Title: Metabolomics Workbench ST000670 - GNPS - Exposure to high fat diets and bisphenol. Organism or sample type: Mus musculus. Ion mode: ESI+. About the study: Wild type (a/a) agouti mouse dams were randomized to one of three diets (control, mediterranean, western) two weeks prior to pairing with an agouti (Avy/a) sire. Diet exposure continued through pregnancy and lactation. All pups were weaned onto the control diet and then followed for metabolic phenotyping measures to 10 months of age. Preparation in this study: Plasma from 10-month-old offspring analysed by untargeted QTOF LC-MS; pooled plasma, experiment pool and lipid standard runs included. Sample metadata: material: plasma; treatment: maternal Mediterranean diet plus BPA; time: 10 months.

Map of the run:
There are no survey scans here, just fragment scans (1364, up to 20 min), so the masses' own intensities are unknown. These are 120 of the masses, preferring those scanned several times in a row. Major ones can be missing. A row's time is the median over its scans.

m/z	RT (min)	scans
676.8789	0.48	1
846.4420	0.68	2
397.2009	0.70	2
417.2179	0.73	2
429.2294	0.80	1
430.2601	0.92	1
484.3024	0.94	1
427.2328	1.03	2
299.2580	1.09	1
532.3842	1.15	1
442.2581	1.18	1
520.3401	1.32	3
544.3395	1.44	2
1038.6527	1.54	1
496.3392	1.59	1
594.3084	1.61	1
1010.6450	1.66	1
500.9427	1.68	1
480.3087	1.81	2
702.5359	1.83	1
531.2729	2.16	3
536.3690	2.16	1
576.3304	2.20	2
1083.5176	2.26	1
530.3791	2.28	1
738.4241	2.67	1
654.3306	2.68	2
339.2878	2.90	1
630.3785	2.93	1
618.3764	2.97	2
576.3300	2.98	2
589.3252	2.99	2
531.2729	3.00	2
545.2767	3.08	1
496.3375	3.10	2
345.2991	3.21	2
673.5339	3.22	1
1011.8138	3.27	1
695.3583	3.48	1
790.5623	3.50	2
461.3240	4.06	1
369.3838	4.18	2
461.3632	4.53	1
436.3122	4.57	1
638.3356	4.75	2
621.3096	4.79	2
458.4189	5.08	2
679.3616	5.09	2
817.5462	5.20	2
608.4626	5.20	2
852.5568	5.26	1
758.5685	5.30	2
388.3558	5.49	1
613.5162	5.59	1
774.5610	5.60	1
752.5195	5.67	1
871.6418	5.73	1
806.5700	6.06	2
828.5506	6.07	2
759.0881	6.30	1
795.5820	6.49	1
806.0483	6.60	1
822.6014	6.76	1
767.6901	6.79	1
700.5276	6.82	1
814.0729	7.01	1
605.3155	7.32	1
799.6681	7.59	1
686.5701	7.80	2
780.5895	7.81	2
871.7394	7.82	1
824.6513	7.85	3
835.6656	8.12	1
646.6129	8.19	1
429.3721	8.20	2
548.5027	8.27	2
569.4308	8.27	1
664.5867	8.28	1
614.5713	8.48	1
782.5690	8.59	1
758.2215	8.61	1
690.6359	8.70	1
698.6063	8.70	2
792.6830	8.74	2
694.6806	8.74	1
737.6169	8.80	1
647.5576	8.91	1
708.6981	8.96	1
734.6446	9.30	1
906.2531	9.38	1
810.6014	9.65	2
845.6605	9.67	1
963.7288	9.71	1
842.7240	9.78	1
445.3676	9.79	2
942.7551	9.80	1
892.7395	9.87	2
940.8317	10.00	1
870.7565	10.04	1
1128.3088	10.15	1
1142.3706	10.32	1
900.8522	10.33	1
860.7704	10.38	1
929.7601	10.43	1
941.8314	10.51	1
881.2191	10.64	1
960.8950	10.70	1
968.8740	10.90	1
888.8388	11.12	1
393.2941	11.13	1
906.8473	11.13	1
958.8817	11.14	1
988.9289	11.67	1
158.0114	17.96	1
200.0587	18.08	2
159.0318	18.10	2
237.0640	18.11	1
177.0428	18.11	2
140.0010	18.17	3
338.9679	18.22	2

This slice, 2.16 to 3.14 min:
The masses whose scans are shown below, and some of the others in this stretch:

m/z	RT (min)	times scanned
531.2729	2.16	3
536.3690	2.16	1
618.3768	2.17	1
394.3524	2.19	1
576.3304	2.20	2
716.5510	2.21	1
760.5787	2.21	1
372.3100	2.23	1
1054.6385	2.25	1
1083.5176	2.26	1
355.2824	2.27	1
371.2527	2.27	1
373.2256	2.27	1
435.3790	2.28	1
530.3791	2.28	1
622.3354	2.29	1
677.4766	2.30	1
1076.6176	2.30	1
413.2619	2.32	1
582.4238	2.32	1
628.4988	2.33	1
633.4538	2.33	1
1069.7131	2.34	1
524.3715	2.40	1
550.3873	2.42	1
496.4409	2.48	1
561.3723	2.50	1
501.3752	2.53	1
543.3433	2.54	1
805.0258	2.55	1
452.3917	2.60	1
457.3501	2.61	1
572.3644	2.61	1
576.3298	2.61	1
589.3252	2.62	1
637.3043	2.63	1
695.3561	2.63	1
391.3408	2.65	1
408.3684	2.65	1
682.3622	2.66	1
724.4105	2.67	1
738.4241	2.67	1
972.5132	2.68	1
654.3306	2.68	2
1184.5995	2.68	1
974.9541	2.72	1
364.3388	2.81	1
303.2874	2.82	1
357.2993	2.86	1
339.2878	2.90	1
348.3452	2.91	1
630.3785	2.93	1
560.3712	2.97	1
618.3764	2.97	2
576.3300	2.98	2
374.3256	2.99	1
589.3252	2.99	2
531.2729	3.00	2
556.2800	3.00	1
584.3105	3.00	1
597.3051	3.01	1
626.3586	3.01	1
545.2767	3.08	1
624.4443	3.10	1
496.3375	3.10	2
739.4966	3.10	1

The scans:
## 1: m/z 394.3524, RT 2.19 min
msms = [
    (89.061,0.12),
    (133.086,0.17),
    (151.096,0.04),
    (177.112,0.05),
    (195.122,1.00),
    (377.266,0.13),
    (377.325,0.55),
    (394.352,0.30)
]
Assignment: Ion C21H48NO5+, likely [M+NH4]+ of C21H44O5; structure open. (p = 0.95). Class: Organooxygen compounds.
Peaks:
- 195.122 C8H19O5+
- 377.325 C21H45O5+ loss of NH3
- 394.352 precursor
Possible structures for C21H44O5 [M+NH4]+ (probability):
- 2-[2-[2-(2-tridecoxyethoxy)ethoxy]ethoxy]ethanol, CCCCCCCCCCCCCOCCOCCOCCOCCO: 26%
- 2-[2-[2-[2-(11-methyldodecoxy)ethoxy]ethoxy]ethoxy]ethanol, CC(C)CCCCCCCCCCOCCOCCOCCOCCO: 3%
- other: 71%

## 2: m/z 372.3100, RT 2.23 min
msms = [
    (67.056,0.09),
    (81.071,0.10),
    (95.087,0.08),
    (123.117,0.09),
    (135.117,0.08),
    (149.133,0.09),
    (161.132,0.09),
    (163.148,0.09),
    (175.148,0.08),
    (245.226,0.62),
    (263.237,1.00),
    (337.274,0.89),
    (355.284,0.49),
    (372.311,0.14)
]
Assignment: [M+NH4]+ of MG 18:2, C21H38O4. (p = 0.96).
Peaks:
- 67.056 C5H7+
- 81.071 C6H9+
- 95.087 C7H11+
- 123.117 C9H15+
- 135.117 C10H15+
- 149.133 C11H17+
- 161.132 C12H17+
- 163.148 C12H19+
- 175.148 C13H19+
- 245.226 C18H29+
- 263.237 C18H31O+
- 337.274 C21H37O3+ loss of H2O + NH3
- 355.284 C21H39O4+ loss of NH3
- 372.311 precursor

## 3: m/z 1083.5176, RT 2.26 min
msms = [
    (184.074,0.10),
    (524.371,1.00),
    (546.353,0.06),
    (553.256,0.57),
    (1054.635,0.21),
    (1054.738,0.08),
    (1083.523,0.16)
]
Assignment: Best ion formula, uncertain: C66H76NaO12+. This ion alone may not settle the call. Much of the strong signal is not assigned to this ion.

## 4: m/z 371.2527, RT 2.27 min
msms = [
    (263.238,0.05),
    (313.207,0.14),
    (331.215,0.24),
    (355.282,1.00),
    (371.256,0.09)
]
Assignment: Best ion formula, uncertain: C19H40KO4+. This ion alone may not settle the call. Much of the strong signal is not assigned to this ion.

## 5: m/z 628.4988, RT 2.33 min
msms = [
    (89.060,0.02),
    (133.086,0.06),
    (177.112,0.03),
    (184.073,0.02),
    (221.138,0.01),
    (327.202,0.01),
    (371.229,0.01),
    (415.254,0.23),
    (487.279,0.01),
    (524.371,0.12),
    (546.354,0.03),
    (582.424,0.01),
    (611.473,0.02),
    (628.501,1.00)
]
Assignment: Ion C32H70NO10+, likely [M+NH4]+ of C32H66O10; structure open. (p = 0.81).
Peaks:
- 89.060 C4H9O2+
- 133.086 C6H13O3+
- 177.112 C8H17O4+
- 221.138 C10H21O5+
- 371.229 C16H35O9+
- 415.254 C18H39O10+
- 611.473 C32H67O10+ loss of NH3
- 628.501 precursor
Possible structures for C32H66O10 [M+NH4]+ (probability):
- CCCCCCCCCCCCCCOCCOCCOCCOCCOCCOCCOCCOCCOCCO: 44%
- CCCCCCCCCCCCC(C)OCCOCCOCCOCCOCCOCCOCCOCCOCCO (in silico): 3%
- other: 53%

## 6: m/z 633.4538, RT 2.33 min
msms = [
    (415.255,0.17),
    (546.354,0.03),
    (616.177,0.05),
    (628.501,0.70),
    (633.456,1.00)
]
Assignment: Appears at about the same time as scan 5, and the two masses fit one molecule, C32H66O10, as [M+NH4]+ there and [M+Na]+ here. The ion is then C32H66NaO10+.

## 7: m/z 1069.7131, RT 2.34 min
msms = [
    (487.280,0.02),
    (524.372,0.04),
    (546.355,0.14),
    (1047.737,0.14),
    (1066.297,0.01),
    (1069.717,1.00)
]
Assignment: Best ion formula, uncertain: C52H108N2NaO14P2+.

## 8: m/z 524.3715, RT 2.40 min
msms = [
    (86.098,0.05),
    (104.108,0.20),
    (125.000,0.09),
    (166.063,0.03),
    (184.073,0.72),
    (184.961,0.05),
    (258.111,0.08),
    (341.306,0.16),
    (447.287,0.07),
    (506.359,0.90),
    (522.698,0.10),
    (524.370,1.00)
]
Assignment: [M+H]+ of LPC 18:0, C26H54NO7P (rule-based lipid annotation). The spectrum gives chain length, not branching or attachment site.
Peaks:
- 104.108 C5H14NO+
- 125.000 C2H6O4P+
- 184.073 C5H15NO4P+
- 341.306 C21H41O3+
- 447.287 C23H44O6P+
- 506.359 C26H53NO6P+ loss of H2O
- 524.370 precursor

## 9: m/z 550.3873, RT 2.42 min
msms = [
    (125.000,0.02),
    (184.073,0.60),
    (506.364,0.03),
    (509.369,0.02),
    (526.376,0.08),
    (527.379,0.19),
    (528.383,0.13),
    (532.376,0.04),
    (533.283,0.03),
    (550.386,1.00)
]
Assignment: Ion C28H57NO7P+, likely [M+H]+ of C28H56NO7P; structure open. (p = 0.99). Class: Glycerophospholipids.
Peaks:
- 184.073 C5H15NO4P+
- 506.364 C26H53NO6P+ loss of C2H4O
- 532.376 C28H55NO6P+ loss of H2O
- 550.386 precursor

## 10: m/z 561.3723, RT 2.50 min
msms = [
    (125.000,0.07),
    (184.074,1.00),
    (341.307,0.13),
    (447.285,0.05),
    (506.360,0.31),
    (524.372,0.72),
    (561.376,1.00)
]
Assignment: Candidate ion formulas, none certain: C31H54NaO7+ 0.16.

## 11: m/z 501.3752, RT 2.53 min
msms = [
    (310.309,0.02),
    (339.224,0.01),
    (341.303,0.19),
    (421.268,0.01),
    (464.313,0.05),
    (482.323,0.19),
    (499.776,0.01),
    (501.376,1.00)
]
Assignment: Best ion formula, uncertain: C26H54NaO7+. A better scan would help confirm this.

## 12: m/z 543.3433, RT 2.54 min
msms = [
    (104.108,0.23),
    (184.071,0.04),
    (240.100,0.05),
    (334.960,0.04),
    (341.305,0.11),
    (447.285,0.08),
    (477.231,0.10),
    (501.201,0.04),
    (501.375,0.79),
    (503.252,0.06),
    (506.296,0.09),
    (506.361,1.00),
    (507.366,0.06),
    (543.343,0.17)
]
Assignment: Best ion formula, uncertain: C27H53NaO7P+. This ion alone may not settle the call. Much of the strong signal is not assigned to this ion.

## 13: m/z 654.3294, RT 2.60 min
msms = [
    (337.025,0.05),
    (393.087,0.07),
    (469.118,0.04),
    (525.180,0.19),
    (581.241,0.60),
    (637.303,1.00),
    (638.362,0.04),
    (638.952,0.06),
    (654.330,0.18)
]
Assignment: [M+NH4]+ of C33H50O8P2; best candidate, uncertain: CC(C)(C)c1ccc(OP2(=O)OCC3(CO2)COP(=O)(Oc2ccc(C(C)(C)C)cc2C(C)(C)C)OC3)c(C(C)(C)C)c1. (p = 0.63).
Peaks:
- 393.087 C15H23O8P2+
- 469.118 C21H27O8P2+
- 525.180 C25H35O8P2+
- 581.241 C29H43O8P2+ loss of C4H11N
- 637.303 C33H51O8P2+ loss of NH3
- 654.330 precursor
Possible structures for C33H50O8P2 [M+NH4]+ (probability):
- CC(C)(C)c1ccc(OP2(=O)OCC3(CO2)COP(=O)(Oc2ccc(C(C)(C)C)cc2C(C)(C)C)OC3)c(C(C)(C)C)c1: 63%
- other: 37%

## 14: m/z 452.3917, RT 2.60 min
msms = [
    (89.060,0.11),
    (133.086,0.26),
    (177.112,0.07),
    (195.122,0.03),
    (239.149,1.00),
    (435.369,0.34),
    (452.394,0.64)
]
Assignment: Ion C24H54NO6+, likely [M+NH4]+ of C24H50O6; structure open. (p = 0.98). Class: Organooxygen compounds.
Peaks:
- 239.149 C10H23O6+
- 435.369 C24H51O6+ loss of NH3
- 452.394 precursor
Possible structures for C24H50O6 [M+NH4]+ (probability):
- CCCCCCCCCCCCCCOCCOCCOCCOCCOCCO: 43%
- CCCCCCCCCCCCC(C)OCCOCCOCCOCCOCCO (in silico): 5%
- other: 52%

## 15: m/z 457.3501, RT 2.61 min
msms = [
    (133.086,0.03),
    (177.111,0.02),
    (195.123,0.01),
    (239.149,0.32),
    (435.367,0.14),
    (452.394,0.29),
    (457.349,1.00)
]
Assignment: Elutes with scan 14, and together they fit one molecule, C24H50O6, as [M+NH4]+ there and [M+Na]+ here. So this ion is probably C24H50NaO6+.

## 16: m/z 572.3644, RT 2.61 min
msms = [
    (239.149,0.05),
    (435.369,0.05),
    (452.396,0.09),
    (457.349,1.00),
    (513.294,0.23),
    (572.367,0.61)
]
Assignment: Composition C28H56NNaO7P+; not identified further.

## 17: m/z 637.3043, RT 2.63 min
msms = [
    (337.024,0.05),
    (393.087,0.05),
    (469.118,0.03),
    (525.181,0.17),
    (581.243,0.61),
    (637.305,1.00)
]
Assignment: Elutes with scan 13, and the two masses fit one molecule, C33H50O8P2, as [M+NH4]+ there and [M+H]+ here. The ion is then C33H51O8P2+.
Peaks:
- 393.087 C15H23O8P2+
- 469.118 C21H27O8P2+
- 525.181 C25H35O8P2+
- 581.243 C29H43O8P2+ loss of C4H8
- 637.305 precursor

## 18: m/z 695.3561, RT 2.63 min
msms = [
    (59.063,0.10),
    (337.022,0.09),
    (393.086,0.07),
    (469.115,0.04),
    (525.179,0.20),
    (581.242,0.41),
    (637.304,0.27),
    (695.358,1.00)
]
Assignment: Best ion formula, uncertain: C35H57N2O8P2+. This ion alone may not settle the call. (p = 0.71).
Peaks:
- 469.115 C21H27O8P2+
- 525.179 C25H35O8P2+
- 581.242 C29H43O8P2+
- 637.304 C33H51O8P2+ loss of C2H6N2
- 695.358 precursor

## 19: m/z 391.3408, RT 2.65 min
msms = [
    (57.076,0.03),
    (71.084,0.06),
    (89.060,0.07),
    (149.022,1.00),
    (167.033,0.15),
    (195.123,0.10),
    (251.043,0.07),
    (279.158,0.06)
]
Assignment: Best ion formula, uncertain: C22H47O5+. A better scan would help confirm this.

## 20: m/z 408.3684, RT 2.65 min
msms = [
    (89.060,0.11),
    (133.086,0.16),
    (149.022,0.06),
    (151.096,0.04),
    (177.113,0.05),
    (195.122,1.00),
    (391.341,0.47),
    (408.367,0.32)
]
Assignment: Tentatively 2-[2-[2-(2-tetradecoxyethoxy)ethoxy]ethoxy]ethanol, CCCCCCCCCCCCCCOCCOCCOCCOCCO or a related isomer (C22H46O5, [M+NH4]+). (p = 0.51).
Peaks:
- 195.122 C8H19O5+
- 391.341 C22H47O5+ loss of NH3
- 408.367 precursor

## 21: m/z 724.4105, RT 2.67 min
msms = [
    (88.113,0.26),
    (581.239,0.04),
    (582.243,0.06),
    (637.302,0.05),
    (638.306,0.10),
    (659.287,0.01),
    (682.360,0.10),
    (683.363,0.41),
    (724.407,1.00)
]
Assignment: Neutral losses: C3H6 to 682.360. By mass alone: 88.113 C5H14N+.

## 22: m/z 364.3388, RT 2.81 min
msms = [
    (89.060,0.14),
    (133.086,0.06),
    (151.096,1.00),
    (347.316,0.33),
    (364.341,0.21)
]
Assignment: [M+NH4]+ of C20H42O4; probably 2-[2-(2-tetradecoxyethoxy)ethoxy]ethanol, CCCCCCCCCCCCCCOCCOCCOCCO or a near isomer. (p = 0.72).
Peaks:
- 151.096 C6H15O4+
- 347.316 C20H43O4+ loss of NH3
- 364.341 precursor

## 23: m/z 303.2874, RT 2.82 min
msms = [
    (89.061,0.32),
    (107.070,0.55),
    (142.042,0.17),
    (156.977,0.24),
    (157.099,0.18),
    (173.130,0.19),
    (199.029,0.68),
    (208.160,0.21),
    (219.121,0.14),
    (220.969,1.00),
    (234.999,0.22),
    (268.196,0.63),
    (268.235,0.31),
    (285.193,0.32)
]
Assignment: By mass alone: 107.070 C4H11O3+, 89.061 C4H9O2+.

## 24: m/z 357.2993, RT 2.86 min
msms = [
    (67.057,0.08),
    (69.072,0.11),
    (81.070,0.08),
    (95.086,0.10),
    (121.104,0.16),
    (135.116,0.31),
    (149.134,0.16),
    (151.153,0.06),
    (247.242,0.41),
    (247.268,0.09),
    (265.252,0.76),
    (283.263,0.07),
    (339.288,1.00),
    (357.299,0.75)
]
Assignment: Lipid MG 18:1 (C21H40O4, [M+H]+), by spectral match. Double-bond position and branching are not determined. Belongs to monoacylglycerol.
Peaks:
- 81.070 C6H9+
- 95.086 C7H11+
- 135.116 C10H15+
- 149.134 C11H17+
- 247.242 C18H31+
- 265.252 C18H33O+ loss of C3H8O3
- 283.263 C18H35O2+ loss of C3H6O2
- 339.288 C21H39O3+ loss of H2O
- 357.299 precursor

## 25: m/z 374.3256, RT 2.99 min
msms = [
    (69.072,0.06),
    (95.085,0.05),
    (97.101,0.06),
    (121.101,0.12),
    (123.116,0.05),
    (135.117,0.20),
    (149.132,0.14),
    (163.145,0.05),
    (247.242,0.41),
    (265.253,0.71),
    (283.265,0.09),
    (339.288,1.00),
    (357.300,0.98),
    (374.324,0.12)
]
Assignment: Composition C21H44NO4+; not identified further. (p = 1.00).
Peaks:
- 95.085 C7H11+
- 97.101 C7H13+
- 121.101 C9H13+
- 123.116 C9H15+
- 135.117 C10H15+
- 149.132 C11H17+
- 247.242 C18H31+
- 265.253 C18H33O+
- 283.265 C18H35O2+ loss of C3H9NO2
- 339.288 C21H39O3+ loss of H2O + NH3
- 357.300 C21H41O4+ loss of NH3
- 374.324 precursor

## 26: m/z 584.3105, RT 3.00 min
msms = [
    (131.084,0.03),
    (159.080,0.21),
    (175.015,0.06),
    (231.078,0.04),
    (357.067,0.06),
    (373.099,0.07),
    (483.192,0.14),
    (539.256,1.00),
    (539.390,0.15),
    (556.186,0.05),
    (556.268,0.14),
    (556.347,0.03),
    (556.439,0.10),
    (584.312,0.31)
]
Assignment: Neutral losses: C2H7N to 539.256.

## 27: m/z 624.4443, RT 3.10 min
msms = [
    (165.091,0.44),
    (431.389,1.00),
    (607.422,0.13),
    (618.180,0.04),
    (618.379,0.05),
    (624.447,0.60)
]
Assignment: Ion C35H62NO8+, likely [M+NH4]+ of C35H58O8; structure open. (p = 1.00). Class: Prenol lipids.
Peaks:
- 165.091 C10H13O2+
- 431.389 C29H51O2+
- 607.422 C35H59O8+ loss of NH3
- 624.447 precursor
Possible structures for C35H58O8 [M+NH4]+ (probability):
- Cc1c(C)c2c(c(C)c1OC1OC(C(=O)O)C(O)C(O)C1O)CCC(C)(CCCC(C)CCCC(C)CCCC(C)C)O2 (in silico): 23%
- other: 77%

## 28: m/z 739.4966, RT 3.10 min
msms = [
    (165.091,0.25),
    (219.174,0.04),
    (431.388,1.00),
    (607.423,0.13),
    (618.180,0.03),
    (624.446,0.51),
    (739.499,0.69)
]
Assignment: Tentatively Cc1c(C)c2c(c(C)c1OC1OC(COC3OC(C)C(O)C(O)C3O)C(O)C(O)C1O)CCC(C)(CCCC(C)CCCC(C)CCCC(C)C)O2 or a related isomer (C41H70O11, [M+H]+). (p = 0.57). Class: Prenol lipids.
Peaks:
- 165.091 C10H13O2+
- 431.388 C29H51O2+
- 607.423 C35H59O8+
- 739.499 precursor

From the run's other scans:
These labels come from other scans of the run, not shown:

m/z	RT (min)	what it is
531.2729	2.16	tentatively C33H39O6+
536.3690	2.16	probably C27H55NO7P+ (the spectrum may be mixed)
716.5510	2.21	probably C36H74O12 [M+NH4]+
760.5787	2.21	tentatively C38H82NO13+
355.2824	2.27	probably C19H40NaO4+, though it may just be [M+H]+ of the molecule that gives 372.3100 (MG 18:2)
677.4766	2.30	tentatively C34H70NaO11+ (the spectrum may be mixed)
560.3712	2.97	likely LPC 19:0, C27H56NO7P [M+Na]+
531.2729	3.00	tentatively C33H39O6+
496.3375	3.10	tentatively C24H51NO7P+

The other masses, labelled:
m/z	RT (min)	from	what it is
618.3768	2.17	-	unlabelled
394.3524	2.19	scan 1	probably C21H44O5 [M+NH4]+, in a PEG-type series, so probably a contaminant
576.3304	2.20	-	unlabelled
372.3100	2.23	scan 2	MG 18:2, C21H38O4 [M+NH4]+
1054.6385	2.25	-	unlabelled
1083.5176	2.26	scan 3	tentatively C66H76NaO12+ (the spectrum may be mixed)
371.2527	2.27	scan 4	tentatively C19H40KO4+ (the spectrum may be mixed)
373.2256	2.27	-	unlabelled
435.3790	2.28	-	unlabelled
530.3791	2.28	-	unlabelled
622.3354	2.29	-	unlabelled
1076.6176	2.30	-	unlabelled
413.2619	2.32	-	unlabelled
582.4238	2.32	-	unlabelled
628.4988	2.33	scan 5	probably C32H66O10 [M+NH4]+
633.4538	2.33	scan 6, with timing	probably [M+Na]+ of the molecule that gives 628.4988 (C32H66O10)
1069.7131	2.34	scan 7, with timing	probably [2M+Na]+ of the molecule that gives 524.3715 (LPC 18:0)
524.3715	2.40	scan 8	LPC 18:0, C26H54NO7P [M+H]+
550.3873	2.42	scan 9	probably C28H56NO7P [M+H]+
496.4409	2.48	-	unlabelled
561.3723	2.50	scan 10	unlabelled
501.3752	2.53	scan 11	tentatively C26H54NaO7+
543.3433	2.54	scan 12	tentatively C27H53NaO7P+ (the spectrum may be mixed)
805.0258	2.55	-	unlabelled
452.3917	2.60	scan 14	probably C24H50O6 [M+NH4]+
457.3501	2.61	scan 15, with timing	probably [M+Na]+ of the molecule that gives 452.3917 (C24H50O6)
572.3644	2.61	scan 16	probably C28H56NNaO7P+
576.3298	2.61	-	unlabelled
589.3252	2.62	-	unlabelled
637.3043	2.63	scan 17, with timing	probably [M+H]+ of the molecule that gives 654.3306 (C33H50O8P2), usually a lab contaminant
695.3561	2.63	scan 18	tentatively C35H57N2O8P2+
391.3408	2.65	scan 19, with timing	probably [M+H]+ of the molecule that gives 408.3684 (C22H46O5), usually a lab contaminant
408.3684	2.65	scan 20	tentatively 2-[2-[2-(2-tetradecoxyethoxy)ethoxy]ethoxy]ethanol or an isomer, C22H46O5 [M+NH4]+, usually a lab contaminant
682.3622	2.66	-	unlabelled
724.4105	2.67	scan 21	unlabelled
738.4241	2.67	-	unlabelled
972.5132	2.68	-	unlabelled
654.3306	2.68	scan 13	tentatively CC(C)(C)c1ccc(OP2(=O)OCC3(CO2)COP(=O)(Oc2ccc(C(C)(C)C)cc2C(C)(C)C)OC3)c(C(C)(C)C)c1, C33H50O8P2 [M+NH4]+, usually a lab contaminant
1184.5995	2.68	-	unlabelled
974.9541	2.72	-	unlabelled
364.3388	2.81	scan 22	likely 2-[2-(2-tetradecoxyethoxy)ethoxy]ethanol or an isomer, C20H42O4 [M+NH4]+, usually a lab contaminant
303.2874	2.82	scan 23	unlabelled
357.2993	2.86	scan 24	putatively MG 18:1, C21H40O4 [M+H]+
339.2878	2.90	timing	probably [M+H-H2O]+ of the molecule that gives 357.2993 (putatively MG 18:1)
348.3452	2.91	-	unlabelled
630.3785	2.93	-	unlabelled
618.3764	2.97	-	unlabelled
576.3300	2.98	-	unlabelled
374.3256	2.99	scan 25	C21H44NO4+
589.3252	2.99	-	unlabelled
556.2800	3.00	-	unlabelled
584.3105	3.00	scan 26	unlabelled
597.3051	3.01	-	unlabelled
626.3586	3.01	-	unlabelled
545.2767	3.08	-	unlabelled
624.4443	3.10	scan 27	probably C35H58O8 [M+NH4]+
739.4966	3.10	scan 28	tentatively Cc1c(C)c2c(c(C)c1OC1OC(COC3OC(C)C(O)C(O)C3O)C(O)C(O)C1O)CCC(C)(CCCC(C)CCCC(C)CCCC(C)C)O2 or an isomer, C41H70O11 [M+H]+

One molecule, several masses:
- At 2.33 min, 2 masses probably come from one molecule, C32H66O10: 628.4988 [M+NH4]+ and 633.4538 [M+Na]+.
- At 2.40 min, 2 masses probably come from one molecule, LPC 18:0 (C26H54NO7P): 524.3715 [M+H]+ and 1069.7131 [2M+Na]+.
- At 2.60 min, 2 masses probably come from one molecule, C24H50O6: 452.3917 [M+NH4]+ and 457.3501 [M+Na]+.
- At 2.65 min, 2 masses probably come from one molecule, tentatively 2-[2-[2-(2-tetradecoxyethoxy)ethoxy]ethoxy]ethanol or an isomer (C22H46O5), usually a lab contaminant: 408.3684 [M+NH4]+ and 391.3408 [M+H]+.
- At 2.68 min, 2 masses probably come from one molecule, tentatively CC(C)(C)c1ccc(OP2(=O)OCC3(CO2)COP(=O)(Oc2ccc(C(C)(C)C)cc2C(C)(C)C)OC3)c(C(C)(C)C)c1 (C33H50O8P2), usually a lab contaminant: 654.3306 [M+NH4]+ and 637.3043 [M+H]+.
- At 2.86 min, 2 masses probably come from one molecule, putatively MG 18:1 (C21H40O4): 357.2993 [M+H]+ and 339.2878 [M+H-H2O]+.